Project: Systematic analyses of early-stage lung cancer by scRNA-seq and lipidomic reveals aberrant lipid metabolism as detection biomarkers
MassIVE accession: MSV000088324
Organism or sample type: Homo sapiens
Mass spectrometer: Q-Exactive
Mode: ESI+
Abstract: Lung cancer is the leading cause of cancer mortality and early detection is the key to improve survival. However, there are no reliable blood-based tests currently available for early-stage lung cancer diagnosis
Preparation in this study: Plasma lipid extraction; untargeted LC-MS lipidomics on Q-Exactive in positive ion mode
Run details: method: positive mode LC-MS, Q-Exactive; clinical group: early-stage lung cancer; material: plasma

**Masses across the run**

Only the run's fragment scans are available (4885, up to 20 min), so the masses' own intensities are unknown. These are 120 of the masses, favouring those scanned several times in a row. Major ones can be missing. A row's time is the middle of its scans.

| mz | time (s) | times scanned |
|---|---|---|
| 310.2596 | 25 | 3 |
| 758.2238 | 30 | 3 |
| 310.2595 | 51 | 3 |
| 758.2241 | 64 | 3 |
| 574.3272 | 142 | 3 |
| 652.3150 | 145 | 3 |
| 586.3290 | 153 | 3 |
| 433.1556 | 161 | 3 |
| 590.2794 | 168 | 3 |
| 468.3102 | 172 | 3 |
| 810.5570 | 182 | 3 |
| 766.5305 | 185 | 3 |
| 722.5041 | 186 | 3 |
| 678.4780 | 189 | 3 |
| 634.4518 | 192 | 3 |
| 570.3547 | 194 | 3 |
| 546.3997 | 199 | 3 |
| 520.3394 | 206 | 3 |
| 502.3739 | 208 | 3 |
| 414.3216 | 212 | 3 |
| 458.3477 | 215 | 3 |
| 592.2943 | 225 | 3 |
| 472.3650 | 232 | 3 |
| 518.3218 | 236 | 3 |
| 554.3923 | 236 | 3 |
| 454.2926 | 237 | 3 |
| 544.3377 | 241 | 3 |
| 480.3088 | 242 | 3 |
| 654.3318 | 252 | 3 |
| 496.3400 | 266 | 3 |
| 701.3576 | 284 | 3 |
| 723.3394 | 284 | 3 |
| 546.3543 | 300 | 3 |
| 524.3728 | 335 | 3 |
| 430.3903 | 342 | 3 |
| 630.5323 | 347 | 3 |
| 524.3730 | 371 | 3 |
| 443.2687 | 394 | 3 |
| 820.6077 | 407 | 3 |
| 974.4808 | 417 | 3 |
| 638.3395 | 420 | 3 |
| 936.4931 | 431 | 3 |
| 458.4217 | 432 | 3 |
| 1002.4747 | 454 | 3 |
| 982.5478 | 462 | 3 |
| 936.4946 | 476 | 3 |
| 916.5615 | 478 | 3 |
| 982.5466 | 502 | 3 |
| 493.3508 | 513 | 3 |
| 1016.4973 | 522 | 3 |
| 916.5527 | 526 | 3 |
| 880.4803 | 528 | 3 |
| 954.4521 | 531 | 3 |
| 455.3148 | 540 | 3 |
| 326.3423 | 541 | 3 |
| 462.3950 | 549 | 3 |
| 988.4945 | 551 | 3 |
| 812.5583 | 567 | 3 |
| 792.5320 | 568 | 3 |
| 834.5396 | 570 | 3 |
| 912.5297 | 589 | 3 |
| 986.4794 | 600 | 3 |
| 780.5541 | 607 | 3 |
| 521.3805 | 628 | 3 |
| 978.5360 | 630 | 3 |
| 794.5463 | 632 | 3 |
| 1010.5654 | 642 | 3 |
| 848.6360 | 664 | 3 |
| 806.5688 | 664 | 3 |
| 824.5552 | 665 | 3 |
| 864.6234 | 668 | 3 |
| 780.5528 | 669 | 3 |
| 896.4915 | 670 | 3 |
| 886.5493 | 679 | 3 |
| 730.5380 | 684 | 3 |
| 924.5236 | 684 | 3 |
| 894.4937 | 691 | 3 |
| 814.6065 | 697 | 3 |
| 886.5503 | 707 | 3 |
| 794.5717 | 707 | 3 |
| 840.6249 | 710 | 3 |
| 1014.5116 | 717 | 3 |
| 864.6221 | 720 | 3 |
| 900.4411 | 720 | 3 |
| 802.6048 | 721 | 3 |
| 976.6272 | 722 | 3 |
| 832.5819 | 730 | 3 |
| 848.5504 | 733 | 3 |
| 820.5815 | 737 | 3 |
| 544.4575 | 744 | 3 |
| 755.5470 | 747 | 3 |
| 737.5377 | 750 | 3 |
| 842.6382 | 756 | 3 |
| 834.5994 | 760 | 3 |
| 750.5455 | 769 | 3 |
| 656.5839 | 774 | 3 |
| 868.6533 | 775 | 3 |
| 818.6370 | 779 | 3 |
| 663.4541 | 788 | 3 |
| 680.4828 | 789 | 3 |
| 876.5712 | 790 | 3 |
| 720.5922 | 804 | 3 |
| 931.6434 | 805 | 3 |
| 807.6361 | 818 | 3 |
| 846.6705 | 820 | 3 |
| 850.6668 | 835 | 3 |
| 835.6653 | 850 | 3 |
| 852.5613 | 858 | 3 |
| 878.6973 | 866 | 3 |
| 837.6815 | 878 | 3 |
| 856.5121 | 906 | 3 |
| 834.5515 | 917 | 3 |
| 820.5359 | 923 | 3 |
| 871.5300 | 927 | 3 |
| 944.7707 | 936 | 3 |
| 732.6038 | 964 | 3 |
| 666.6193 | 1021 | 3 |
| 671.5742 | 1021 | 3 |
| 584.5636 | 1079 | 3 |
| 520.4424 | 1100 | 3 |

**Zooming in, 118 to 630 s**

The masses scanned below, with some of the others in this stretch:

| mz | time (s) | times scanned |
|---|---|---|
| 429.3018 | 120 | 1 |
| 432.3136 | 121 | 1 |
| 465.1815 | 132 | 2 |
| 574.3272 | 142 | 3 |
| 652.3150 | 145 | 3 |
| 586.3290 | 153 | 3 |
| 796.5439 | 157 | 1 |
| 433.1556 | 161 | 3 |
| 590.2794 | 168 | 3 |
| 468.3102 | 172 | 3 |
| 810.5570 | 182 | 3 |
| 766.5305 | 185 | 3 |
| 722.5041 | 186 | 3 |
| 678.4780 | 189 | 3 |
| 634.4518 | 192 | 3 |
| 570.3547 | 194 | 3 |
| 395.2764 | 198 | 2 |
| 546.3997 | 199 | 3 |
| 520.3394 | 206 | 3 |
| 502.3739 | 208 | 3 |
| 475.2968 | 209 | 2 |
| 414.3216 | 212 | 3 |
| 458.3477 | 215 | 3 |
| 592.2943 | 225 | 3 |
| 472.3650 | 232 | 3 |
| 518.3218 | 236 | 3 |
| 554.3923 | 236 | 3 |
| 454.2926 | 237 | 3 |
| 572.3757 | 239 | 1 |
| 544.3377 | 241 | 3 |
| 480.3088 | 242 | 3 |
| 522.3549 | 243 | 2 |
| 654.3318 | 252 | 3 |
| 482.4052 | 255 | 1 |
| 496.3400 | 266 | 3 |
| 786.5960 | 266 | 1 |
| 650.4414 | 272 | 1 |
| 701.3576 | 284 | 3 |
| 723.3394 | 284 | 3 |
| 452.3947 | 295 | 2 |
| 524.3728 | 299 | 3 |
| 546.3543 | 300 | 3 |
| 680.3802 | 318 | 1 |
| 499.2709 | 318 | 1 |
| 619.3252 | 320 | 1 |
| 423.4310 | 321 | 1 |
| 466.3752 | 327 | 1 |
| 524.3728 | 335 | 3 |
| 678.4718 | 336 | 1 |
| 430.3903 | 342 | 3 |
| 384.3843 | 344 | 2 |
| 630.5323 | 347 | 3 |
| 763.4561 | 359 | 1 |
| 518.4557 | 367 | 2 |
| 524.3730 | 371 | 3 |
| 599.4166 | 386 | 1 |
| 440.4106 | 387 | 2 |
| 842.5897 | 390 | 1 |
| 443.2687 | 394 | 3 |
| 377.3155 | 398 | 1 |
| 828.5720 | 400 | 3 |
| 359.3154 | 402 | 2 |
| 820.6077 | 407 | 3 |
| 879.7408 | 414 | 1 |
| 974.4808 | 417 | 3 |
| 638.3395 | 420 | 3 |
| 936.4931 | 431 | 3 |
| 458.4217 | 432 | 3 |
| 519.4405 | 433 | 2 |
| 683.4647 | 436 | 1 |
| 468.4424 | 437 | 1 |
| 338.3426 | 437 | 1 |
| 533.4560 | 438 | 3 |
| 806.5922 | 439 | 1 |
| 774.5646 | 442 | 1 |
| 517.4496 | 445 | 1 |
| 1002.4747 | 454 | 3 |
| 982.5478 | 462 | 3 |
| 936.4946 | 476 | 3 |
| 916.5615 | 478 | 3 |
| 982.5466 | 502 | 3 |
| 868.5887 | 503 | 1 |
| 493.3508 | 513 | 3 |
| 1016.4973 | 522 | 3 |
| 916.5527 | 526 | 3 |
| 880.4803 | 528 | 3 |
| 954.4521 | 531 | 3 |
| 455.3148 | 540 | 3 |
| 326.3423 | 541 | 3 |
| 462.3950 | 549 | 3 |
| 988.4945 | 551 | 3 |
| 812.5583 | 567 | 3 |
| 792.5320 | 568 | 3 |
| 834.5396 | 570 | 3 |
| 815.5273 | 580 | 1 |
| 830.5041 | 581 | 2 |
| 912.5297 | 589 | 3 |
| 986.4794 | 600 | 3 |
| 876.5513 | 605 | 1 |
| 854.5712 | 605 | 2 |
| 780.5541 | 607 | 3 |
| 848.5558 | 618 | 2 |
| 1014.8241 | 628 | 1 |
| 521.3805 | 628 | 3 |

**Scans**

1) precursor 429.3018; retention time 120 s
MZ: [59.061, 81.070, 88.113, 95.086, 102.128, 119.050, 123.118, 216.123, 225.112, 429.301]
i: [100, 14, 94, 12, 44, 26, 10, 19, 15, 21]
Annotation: By mass alone: 123.118 C9H15+, 102.128 C6H16N+, 95.086 C7H11+, 88.113 C5H14N+, 81.070 C6H9+, 59.061 C2H7N2+.

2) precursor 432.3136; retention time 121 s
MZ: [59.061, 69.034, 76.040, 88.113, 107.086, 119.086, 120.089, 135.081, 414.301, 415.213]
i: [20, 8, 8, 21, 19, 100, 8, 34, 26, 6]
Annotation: Best ion formula, uncertain: C26H42NO4+. A better scan would help confirm this. (p = 0.89).
Annotated peaks: 69.034: C4H5O+; 76.040: C2H6NO2+; 88.113: C5H14N+; 107.086: C8H11+; 119.086: C9H11+; 135.081: C9H11O+; 414.301: C26H40NO3+ (H2O lost)

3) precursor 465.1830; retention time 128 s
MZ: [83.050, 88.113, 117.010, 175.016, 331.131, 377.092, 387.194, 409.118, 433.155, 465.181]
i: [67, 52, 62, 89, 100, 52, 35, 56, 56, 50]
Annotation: Best ion formula, uncertain: C20H35O8P2+. This ion alone may not settle the call. (p = 0.51).
Annotated peaks: 83.050: C5H7O+; 175.016: C6H8O4P+; 377.092: C15H23O7P2+ (C5H12O lost); 409.118: C16H27O8P2+ (C4H8 lost); 433.155: C19H31O7P2+ (CH4O lost); 465.181: C20H35O8P2+ (precursor)

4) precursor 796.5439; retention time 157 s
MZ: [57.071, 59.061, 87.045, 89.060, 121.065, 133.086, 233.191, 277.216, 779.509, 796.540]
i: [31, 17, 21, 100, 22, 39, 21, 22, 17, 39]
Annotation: C40H78NO14+; most likely C40H74O14 as [M+NH4]+. No structure assigned. (p = 0.94).
Annotated peaks: 57.071: C4H9+; 87.045: C4H7O2+; 89.060: C4H9O2+; 121.065: C8H9O+; 133.086: C6H13O3+; 233.191: C16H25O+; 277.216: C18H29O2+; 796.540: C40H78NO14+ (precursor)
Chance of each structure for C40H74O14 [M+NH4]+: Triton X-100.13, CC(C)(C)CC(C)(C)c1ccc(OCCOCCOCCOCCOCCOCCOCCOCCOCCOCCOCCOCCOCCO)cc1, p=0.48; CCCCCCCCc1ccc(OCCOCCOCCOCCOCCOCCOCCOCCOCCOCCOCCOCCOCCO)cc1, p=0.15; other, p=0.37

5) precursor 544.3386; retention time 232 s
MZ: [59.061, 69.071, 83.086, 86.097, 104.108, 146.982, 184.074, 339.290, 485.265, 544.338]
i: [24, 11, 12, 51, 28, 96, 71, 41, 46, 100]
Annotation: The ion is C26H52NNaO7P+. (p = 0.99). Likely class: Glycerophospholipids.
Annotated peaks: 69.071: C5H9+; 83.086: C6H11+; 86.097: C5H12N+; 104.108: C5H14NO+; 146.982: C2H5NaO4P+; 485.265: C23H43NaO7P+ (C3H9N lost); 544.338: C26H52NNaO7P+ (precursor)

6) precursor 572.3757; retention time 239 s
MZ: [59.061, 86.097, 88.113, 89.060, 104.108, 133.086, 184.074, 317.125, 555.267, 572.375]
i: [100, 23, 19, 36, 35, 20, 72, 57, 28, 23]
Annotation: The ion is C30H55NO7P+. (p = 0.95).
Annotated peaks: 86.097: C5H12N+; 88.113: C5H14N+; 104.108: C5H14NO+; 184.074: C5H15NO4P+; 572.375: C30H55NO7P+ (precursor)

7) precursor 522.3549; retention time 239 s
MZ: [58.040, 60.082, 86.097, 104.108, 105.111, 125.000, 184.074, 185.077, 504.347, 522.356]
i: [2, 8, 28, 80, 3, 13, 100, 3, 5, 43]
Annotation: lysophosphatidylcholine; LPC 18:1; C26H52NO7P; [M+H]+.
Annotated peaks: 60.082: C3H10N+; 86.097: C5H12N+; 104.108: C5H14NO+; 125.000: C2H6O4P+; 184.074: C5H15NO4P+; 504.347: C26H51NO6P+ (H2O lost); 522.356: C26H53NO7P+ (precursor)

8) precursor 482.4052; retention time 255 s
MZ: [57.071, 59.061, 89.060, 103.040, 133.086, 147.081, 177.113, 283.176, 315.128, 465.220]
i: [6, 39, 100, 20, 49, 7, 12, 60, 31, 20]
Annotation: C25H56NO7+; most likely C25H52O7 as [M+NH4]+. No structure assigned. (p = 0.90). Likely class: Organooxygen compounds.
Annotated peaks: 57.071: C4H9+; 103.040: C4H7O3+; 147.081: C10H11O+; 283.176: C12H27O7+
Chance of each structure for C25H52O7 [M+NH4]+: CCCCCCCCCCCCCOCCOCCOCCOCCOCCOCCO, p=0.50; other, p=0.50

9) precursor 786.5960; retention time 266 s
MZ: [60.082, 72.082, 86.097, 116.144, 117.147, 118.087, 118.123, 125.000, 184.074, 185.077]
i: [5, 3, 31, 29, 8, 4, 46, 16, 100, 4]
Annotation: [M]+ of C44H85NO8P. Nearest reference: PC 36:2; the fit is partial. Sum composition; the individual chains are not resolved.
Annotated peaks: 60.082: C3H10N+; 86.097: C5H12N+; 125.000: C2H6O4P+; 184.074: C5H15NO4P+

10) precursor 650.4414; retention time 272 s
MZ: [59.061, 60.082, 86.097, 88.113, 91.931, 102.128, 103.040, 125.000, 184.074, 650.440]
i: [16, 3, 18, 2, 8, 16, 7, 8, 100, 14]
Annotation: Tentatively the lipid PC 25:1;O (C33H65NO9P, [M]+). (p = 0.67).
Annotated peaks: 86.097: C5H12N+; 102.128: C6H16N+; 103.040: C4H7O3+; 125.000: C2H6O4P+; 184.074: C5H15NO4P+; 650.440: C33H65NO9P+ (precursor)

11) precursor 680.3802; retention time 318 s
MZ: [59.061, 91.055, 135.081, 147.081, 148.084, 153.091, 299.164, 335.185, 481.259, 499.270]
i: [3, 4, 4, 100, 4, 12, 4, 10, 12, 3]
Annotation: Best ion formula, uncertain: C39H54NO9+. (p = 0.53).
Annotated peaks: 91.055: C7H7+; 135.081: C9H11O+; 147.081: C10H11O+; 153.091: C9H13O2+; 335.185: C19H27O5+; 481.259: C29H37O6+

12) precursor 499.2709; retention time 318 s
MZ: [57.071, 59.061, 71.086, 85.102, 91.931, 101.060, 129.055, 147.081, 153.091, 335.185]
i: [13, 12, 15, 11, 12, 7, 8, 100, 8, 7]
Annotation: By mass alone: 85.102 C6H13+, 71.086 C5H11+, 59.061 C2H7N2+, 57.071 C4H9+. Ranked ion formulas (unconfirmed): C30H35N4O3+, score 0.09; C22H39N6O5S+, score 0.08.

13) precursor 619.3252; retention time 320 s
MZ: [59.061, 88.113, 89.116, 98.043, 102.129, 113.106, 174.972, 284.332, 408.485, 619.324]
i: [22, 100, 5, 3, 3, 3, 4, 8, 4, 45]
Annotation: By mass alone: 88.113 C5H14N+, 59.061 C2H7N2+.

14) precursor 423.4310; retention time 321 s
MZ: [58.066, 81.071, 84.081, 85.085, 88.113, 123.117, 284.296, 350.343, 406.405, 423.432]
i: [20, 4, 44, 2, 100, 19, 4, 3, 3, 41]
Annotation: Likely N-(2,2,6,6-tetramethylpiperidin-4-yl)octadecanamide, CCCCCCCCCCCCCCCCCC(=O)NC1CC(C)(C)NC(C)(C)C1 or a close isomer (C27H54N2O, [M+H]+). (p = 0.74).
Annotated peaks: 58.066: C3H8N+; 84.081: C5H10N+; 88.113: C5H14N+; 123.117: C9H15+; 284.296: C18H38NO+; 423.432: C27H55N2O+ (precursor)

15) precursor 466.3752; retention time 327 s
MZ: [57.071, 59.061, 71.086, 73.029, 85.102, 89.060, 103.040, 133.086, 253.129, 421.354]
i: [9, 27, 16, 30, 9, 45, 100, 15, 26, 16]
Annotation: Mass differences fit CH3NO to 421.354. By mass alone: 103.040 C4H7O3+, 89.060 C4H9O2+, 85.102 C6H13+, 73.029 C3H5O2+, 71.086 C5H11+, 59.061 C2H7N2+, 57.071 C4H9+. Ranked ion formulas (unconfirmed): C24H52NO7+, score 0.45.

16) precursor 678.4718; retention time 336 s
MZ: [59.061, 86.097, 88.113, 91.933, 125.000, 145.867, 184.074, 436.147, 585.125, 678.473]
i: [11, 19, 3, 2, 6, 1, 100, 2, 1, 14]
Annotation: The ion is C35H69NO9P+. (p = 0.98). Likely class: Glycerophospholipids.
Annotated peaks: 86.097: C5H12N+; 125.000: C2H6O4P+; 184.074: C5H15NO4P+; 678.473: C35H69NO9P+ (precursor)

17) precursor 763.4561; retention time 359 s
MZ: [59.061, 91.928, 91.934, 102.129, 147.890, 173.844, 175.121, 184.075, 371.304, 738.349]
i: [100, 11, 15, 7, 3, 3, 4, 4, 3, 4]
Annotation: By mass alone: 102.129 C6H16N+, 59.061 C2H7N2+.

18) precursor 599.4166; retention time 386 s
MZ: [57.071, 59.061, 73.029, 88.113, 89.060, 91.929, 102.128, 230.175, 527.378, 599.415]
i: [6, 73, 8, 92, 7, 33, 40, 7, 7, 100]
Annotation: By mass alone: 102.128 C6H16N+, 89.060 C4H9O2+, 88.113 C5H14N+, 73.029 C3H5O2+, 59.061 C2H7N2+, 57.071 C4H9+.

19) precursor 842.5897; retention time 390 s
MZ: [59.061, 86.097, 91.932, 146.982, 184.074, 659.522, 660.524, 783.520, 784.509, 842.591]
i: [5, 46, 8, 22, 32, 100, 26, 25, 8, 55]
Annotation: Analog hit: PC 34:0 | [M+Na]+ | delta +58.0055 | +C2H2O2. (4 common, 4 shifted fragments) Likely C44H86NO10P, observed as [M+Na]+. The scaffold is a hypothesis.
Annotated peaks: 86.097: C5H12N+; 146.982: C2H5NaO4P+; 783.520: C41H77NaO10P+ (C3H9N lost); 842.591: C44H86NNaO10P+ (precursor)

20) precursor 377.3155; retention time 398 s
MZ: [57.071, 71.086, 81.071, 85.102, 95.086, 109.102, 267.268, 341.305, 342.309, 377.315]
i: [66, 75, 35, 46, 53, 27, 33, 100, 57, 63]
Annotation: Ranked ion formulas (unconfirmed): C21H46O3P+, score 0.58. Top candidate: [M+H]+ of C21H45O3P. Under C21H46O3P+: assigned product ions: 109.102 C8H13+, 95.086 C7H11+, 85.102 C6H13+, 81.071 C6H9+, 71.086 C5H11+, 57.071 C4H9+.

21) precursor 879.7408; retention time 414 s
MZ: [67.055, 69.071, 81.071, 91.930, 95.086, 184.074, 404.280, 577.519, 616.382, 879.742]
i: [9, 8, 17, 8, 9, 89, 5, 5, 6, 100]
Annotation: By mass alone: 95.086 C7H11+, 81.071 C6H9+, 69.071 C5H9+, 67.055 C5H7+.

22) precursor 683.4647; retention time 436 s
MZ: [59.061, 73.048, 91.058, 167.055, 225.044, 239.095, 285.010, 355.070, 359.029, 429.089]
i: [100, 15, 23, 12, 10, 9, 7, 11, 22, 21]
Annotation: Likely siloxane background ion. (p = 0.95)

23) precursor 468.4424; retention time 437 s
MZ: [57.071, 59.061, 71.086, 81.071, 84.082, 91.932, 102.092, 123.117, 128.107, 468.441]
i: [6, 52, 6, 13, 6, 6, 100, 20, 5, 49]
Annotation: By mass alone: 123.117 C9H15+, 84.082 C5H10N+, 81.071 C6H9+, 71.086 C5H11+, 59.061 C2H7N2+, 57.071 C4H9+.

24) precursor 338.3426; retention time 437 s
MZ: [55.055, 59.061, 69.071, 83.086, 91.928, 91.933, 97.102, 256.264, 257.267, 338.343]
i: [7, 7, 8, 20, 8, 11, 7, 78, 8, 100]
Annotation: The ion is C22H44NO+. (p = 1.00).
Annotated peaks: 55.055: C4H7+; 69.071: C5H9+; 83.086: C6H11+; 97.102: C7H13+; 256.264: C16H34NO+ (C6H10 lost); 338.343: C22H44NO+ (precursor)
Chance of each structure for C22H43NO [M+H]+: N-cyclohexylhexadecanamide, CCCCCCCCCCCCCCCC(=O)NC1CCCCC1, p=0.11; other, p=0.89

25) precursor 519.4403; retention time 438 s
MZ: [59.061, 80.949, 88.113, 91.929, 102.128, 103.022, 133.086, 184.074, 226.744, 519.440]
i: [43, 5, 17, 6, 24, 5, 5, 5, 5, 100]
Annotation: The ion is C31H60NaO4+. This ion alone may not settle the call.

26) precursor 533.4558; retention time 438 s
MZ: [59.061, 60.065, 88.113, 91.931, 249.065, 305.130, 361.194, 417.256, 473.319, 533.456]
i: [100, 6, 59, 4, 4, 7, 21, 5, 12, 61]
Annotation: The ion is C32H62NaO4+. This ion alone may not settle the call. Some main peaks are unassigned, so the spectrum may be mixed.

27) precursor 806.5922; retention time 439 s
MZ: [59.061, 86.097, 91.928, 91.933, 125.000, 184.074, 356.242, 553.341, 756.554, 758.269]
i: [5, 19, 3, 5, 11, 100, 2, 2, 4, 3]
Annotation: Tentatively the lipid PC 35:1;O2 (C43H84NO10P, [M+H]+). (p = 0.57).
Annotated peaks: 86.097: C5H12N+; 125.000: C2H6O4P+; 184.074: C5H15NO4P+; 756.554: C42H79NO8P+

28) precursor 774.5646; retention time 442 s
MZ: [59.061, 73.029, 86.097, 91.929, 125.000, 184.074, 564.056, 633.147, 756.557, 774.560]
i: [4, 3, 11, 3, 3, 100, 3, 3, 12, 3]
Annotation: Probably PC 34:2;O, C42H80NO9P, as [M+H]+. (p = 0.87).
Annotated peaks: 86.097: C5H12N+; 184.074: C5H15NO4P+; 756.557: C42H79NO8P+ (H2O lost); 774.560: C42H81NO9P+ (precursor)

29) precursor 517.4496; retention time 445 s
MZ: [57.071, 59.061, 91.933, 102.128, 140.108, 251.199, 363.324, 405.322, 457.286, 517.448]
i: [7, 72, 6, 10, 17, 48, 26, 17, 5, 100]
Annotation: By mass alone: 102.128 C6H16N+, 59.061 C2H7N2+, 57.071 C4H9+.

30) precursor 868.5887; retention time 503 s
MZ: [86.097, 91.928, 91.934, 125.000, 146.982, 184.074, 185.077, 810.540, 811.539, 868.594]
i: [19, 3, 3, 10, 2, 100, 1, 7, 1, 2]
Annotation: Formula only (level 4): ion C51H83NO8P+; adduct uncertain.
Annotated peaks: 86.097: C5H12N+; 125.000: C2H6O4P+; 184.074: C5H15NO4P+; 868.594: C51H83NO8P+ (precursor)

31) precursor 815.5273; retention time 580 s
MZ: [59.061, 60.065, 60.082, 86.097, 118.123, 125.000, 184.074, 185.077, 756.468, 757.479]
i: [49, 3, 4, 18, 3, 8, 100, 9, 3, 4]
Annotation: By mass alone: 86.097 C5H12N+, 59.061 C2H7N2+.

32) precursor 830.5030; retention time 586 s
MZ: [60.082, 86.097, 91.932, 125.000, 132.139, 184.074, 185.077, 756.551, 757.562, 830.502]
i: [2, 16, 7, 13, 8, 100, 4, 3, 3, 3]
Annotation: By mass alone: 132.139 C7H18NO+, 86.097 C5H12N+.

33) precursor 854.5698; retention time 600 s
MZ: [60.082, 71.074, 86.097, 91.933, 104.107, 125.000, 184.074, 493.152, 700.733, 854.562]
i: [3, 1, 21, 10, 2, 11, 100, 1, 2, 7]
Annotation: [M+H]+ of PC 42:10, C50H80NO8P (rule-based lipid annotation).
Annotated peaks: 86.097: C5H12N+; 125.000: C2H6O4P+; 184.074: C5H15NO4P+

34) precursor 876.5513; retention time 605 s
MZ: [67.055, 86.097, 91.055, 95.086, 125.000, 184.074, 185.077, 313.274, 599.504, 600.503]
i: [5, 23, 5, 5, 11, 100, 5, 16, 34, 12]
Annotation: Elutes with scan 33, and the two masses fit one molecule, C50H80NO8P, as [M+H]+ there and [M+Na]+ here. The ion is then C50H80NNaO8P+.
Annotated peaks: 67.055: C5H7+; 86.097: C5H12N+; 91.055: C7H7+; 95.086: C7H11+; 313.274: C19H37O3+

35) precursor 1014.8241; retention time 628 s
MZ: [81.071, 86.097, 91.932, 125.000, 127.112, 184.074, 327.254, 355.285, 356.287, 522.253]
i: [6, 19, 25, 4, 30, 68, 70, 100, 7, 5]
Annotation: By mass alone: 86.097 C5H12N+, 81.071 C6H9+.

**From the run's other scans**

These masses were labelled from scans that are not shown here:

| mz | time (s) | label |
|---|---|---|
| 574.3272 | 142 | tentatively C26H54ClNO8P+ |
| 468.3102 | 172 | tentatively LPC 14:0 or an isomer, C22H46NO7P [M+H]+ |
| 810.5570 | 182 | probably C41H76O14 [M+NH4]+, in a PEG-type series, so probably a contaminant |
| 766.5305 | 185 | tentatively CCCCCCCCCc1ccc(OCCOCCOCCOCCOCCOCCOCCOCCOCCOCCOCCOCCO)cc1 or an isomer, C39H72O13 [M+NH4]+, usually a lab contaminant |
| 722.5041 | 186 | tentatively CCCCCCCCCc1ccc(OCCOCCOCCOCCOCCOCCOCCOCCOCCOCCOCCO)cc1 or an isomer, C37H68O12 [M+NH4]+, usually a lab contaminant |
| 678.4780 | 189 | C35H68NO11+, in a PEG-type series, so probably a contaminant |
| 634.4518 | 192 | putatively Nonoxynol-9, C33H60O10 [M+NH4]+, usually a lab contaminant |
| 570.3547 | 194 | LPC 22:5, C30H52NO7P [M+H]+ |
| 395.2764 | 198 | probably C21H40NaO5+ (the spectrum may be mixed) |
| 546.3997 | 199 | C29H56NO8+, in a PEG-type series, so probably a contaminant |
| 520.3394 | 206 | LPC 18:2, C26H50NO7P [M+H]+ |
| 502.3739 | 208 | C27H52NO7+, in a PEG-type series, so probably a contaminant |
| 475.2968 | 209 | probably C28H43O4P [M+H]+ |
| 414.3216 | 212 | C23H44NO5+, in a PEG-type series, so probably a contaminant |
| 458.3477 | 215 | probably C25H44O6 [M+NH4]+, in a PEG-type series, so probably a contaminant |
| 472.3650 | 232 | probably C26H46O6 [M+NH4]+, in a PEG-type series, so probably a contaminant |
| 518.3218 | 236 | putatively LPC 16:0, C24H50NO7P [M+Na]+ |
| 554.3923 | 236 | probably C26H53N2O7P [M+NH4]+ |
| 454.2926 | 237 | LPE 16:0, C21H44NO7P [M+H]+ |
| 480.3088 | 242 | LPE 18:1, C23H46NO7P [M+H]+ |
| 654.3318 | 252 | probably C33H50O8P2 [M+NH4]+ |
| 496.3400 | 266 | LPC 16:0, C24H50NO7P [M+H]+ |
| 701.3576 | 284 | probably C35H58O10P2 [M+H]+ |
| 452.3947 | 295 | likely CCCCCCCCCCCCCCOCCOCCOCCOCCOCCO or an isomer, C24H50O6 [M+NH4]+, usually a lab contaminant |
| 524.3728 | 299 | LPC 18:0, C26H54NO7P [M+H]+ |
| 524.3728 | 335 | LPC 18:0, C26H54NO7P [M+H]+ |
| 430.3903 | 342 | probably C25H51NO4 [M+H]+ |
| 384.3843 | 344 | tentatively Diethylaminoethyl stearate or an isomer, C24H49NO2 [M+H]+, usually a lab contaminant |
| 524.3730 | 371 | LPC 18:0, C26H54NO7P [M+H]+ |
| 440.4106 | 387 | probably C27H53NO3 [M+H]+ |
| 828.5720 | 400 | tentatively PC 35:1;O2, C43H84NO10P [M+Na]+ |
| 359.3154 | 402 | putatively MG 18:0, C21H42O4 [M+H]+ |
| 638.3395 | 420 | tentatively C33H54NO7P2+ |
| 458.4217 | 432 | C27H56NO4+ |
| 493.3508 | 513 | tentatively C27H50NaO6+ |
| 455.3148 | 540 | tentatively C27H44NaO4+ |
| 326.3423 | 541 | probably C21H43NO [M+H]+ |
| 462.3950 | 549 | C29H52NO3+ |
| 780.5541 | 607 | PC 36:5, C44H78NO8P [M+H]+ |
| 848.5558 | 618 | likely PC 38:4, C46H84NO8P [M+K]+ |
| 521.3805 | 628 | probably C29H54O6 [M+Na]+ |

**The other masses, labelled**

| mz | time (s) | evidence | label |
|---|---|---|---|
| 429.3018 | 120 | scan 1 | unknown |
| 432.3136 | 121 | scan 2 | tentatively C26H42NO4+ |
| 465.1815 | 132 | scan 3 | tentatively C20H35O8P2+ |
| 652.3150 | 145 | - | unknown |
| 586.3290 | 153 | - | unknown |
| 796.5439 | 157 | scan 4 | probably C40H74O14 [M+NH4]+ |
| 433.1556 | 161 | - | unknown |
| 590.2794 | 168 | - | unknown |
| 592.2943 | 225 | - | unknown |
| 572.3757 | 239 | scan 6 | C30H55NO7P+ |
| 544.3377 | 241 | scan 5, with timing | probably [M+Na]+ of the molecule that gives 522.3549 (LPC 18:1) |
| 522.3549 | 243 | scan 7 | LPC 18:1, C26H52NO7P [M+H]+ |
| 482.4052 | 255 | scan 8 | probably C25H52O7 [M+NH4]+ |
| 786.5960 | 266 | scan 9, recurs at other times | tentatively PC 36:2 or an isomer, C44H85NO8P [M]+ (perhaps background, or a peak's tail) |
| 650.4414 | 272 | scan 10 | tentatively PC 25:1;O, C33H65NO9P [M]+ |
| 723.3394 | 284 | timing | probably [M+Na]+ of the molecule that gives 701.3576 (C35H58O10P2) |
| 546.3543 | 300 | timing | probably [M+Na]+ of the molecule that gives 524.3728 (LPC 18:0) |
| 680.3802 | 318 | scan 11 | tentatively C39H54NO9+ |
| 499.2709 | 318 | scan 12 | unknown |
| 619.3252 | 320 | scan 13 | unknown |
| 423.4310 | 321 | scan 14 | likely N-(2,2,6,6-tetramethylpiperidin-4-yl)octadecanamide or an isomer, C27H54N2O [M+H]+, usually a lab contaminant |
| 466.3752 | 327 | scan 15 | unknown |
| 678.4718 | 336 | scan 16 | C35H69NO9P+ |
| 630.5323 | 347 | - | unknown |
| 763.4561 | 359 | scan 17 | unknown |
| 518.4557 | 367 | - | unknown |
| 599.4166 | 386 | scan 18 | unknown |
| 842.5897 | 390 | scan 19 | probably C44H86NO10P [M+Na]+ |
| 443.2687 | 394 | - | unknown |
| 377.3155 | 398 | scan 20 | unknown |
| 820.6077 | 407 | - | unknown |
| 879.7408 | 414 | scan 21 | unknown |
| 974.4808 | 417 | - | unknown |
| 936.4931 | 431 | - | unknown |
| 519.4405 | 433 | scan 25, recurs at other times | probably C31H60NaO4+ (perhaps background, or a peak's tail) |
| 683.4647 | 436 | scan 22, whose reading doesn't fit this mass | unknown |
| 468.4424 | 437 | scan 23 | unknown |
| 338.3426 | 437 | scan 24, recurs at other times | C22H44NO+ (perhaps background, or a peak's tail) |
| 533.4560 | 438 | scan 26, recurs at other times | probably C32H62NaO4+ (the spectrum may be mixed) (perhaps background, or a peak's tail) |
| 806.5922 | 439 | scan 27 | tentatively PC 35:1;O2, C43H84NO10P [M+H]+ |
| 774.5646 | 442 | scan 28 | likely PC 34:2;O, C42H80NO9P [M+H]+ |
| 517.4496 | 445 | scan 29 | unknown |
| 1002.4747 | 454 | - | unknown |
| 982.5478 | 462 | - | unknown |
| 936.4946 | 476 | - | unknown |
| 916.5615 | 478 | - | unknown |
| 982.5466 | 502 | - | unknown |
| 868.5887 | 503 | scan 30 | C51H83NO8P+ |
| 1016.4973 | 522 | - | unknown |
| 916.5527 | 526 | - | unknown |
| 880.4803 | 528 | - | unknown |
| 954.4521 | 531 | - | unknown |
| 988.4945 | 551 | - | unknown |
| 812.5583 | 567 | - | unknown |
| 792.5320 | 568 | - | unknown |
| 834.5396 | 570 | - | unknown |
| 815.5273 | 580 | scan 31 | unknown |
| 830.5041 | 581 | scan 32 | unknown |
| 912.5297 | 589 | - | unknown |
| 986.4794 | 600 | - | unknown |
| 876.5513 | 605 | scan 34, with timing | probably [M+Na]+ of the molecule that gives 854.5712 (PC 42:10) |
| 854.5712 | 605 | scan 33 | PC 42:10, C50H80NO8P [M+H]+ |
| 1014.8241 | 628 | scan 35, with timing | probably [2M+NH4]+ of the molecule that gives 521.3805 (C29H54O6) |

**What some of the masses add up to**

- At 243 s, 2 masses probably come from one molecule, LPC 18:1 (C26H52NO7P): 522.3549 [M+H]+ and 544.3377 [M+Na]+.
- At 284 s, 2 masses probably come from one molecule, C35H58O10P2: 701.3576 [M+H]+ and 723.3394 [M+Na]+.
- At 299 s, 2 masses probably come from one molecule, LPC 18:0 (C26H54NO7P): 524.3728 [M+H]+ and 546.3543 [M+Na]+.
- At 605 s, 2 masses probably come from one molecule, PC 42:10 (C50H80NO8P): 854.5712 [M+H]+ and 876.5513 [M+Na]+.
- At 628 s, 2 masses probably come from one molecule, C29H54O6: 521.3805 [M+Na]+ and 1014.8241 [2M+NH4]+.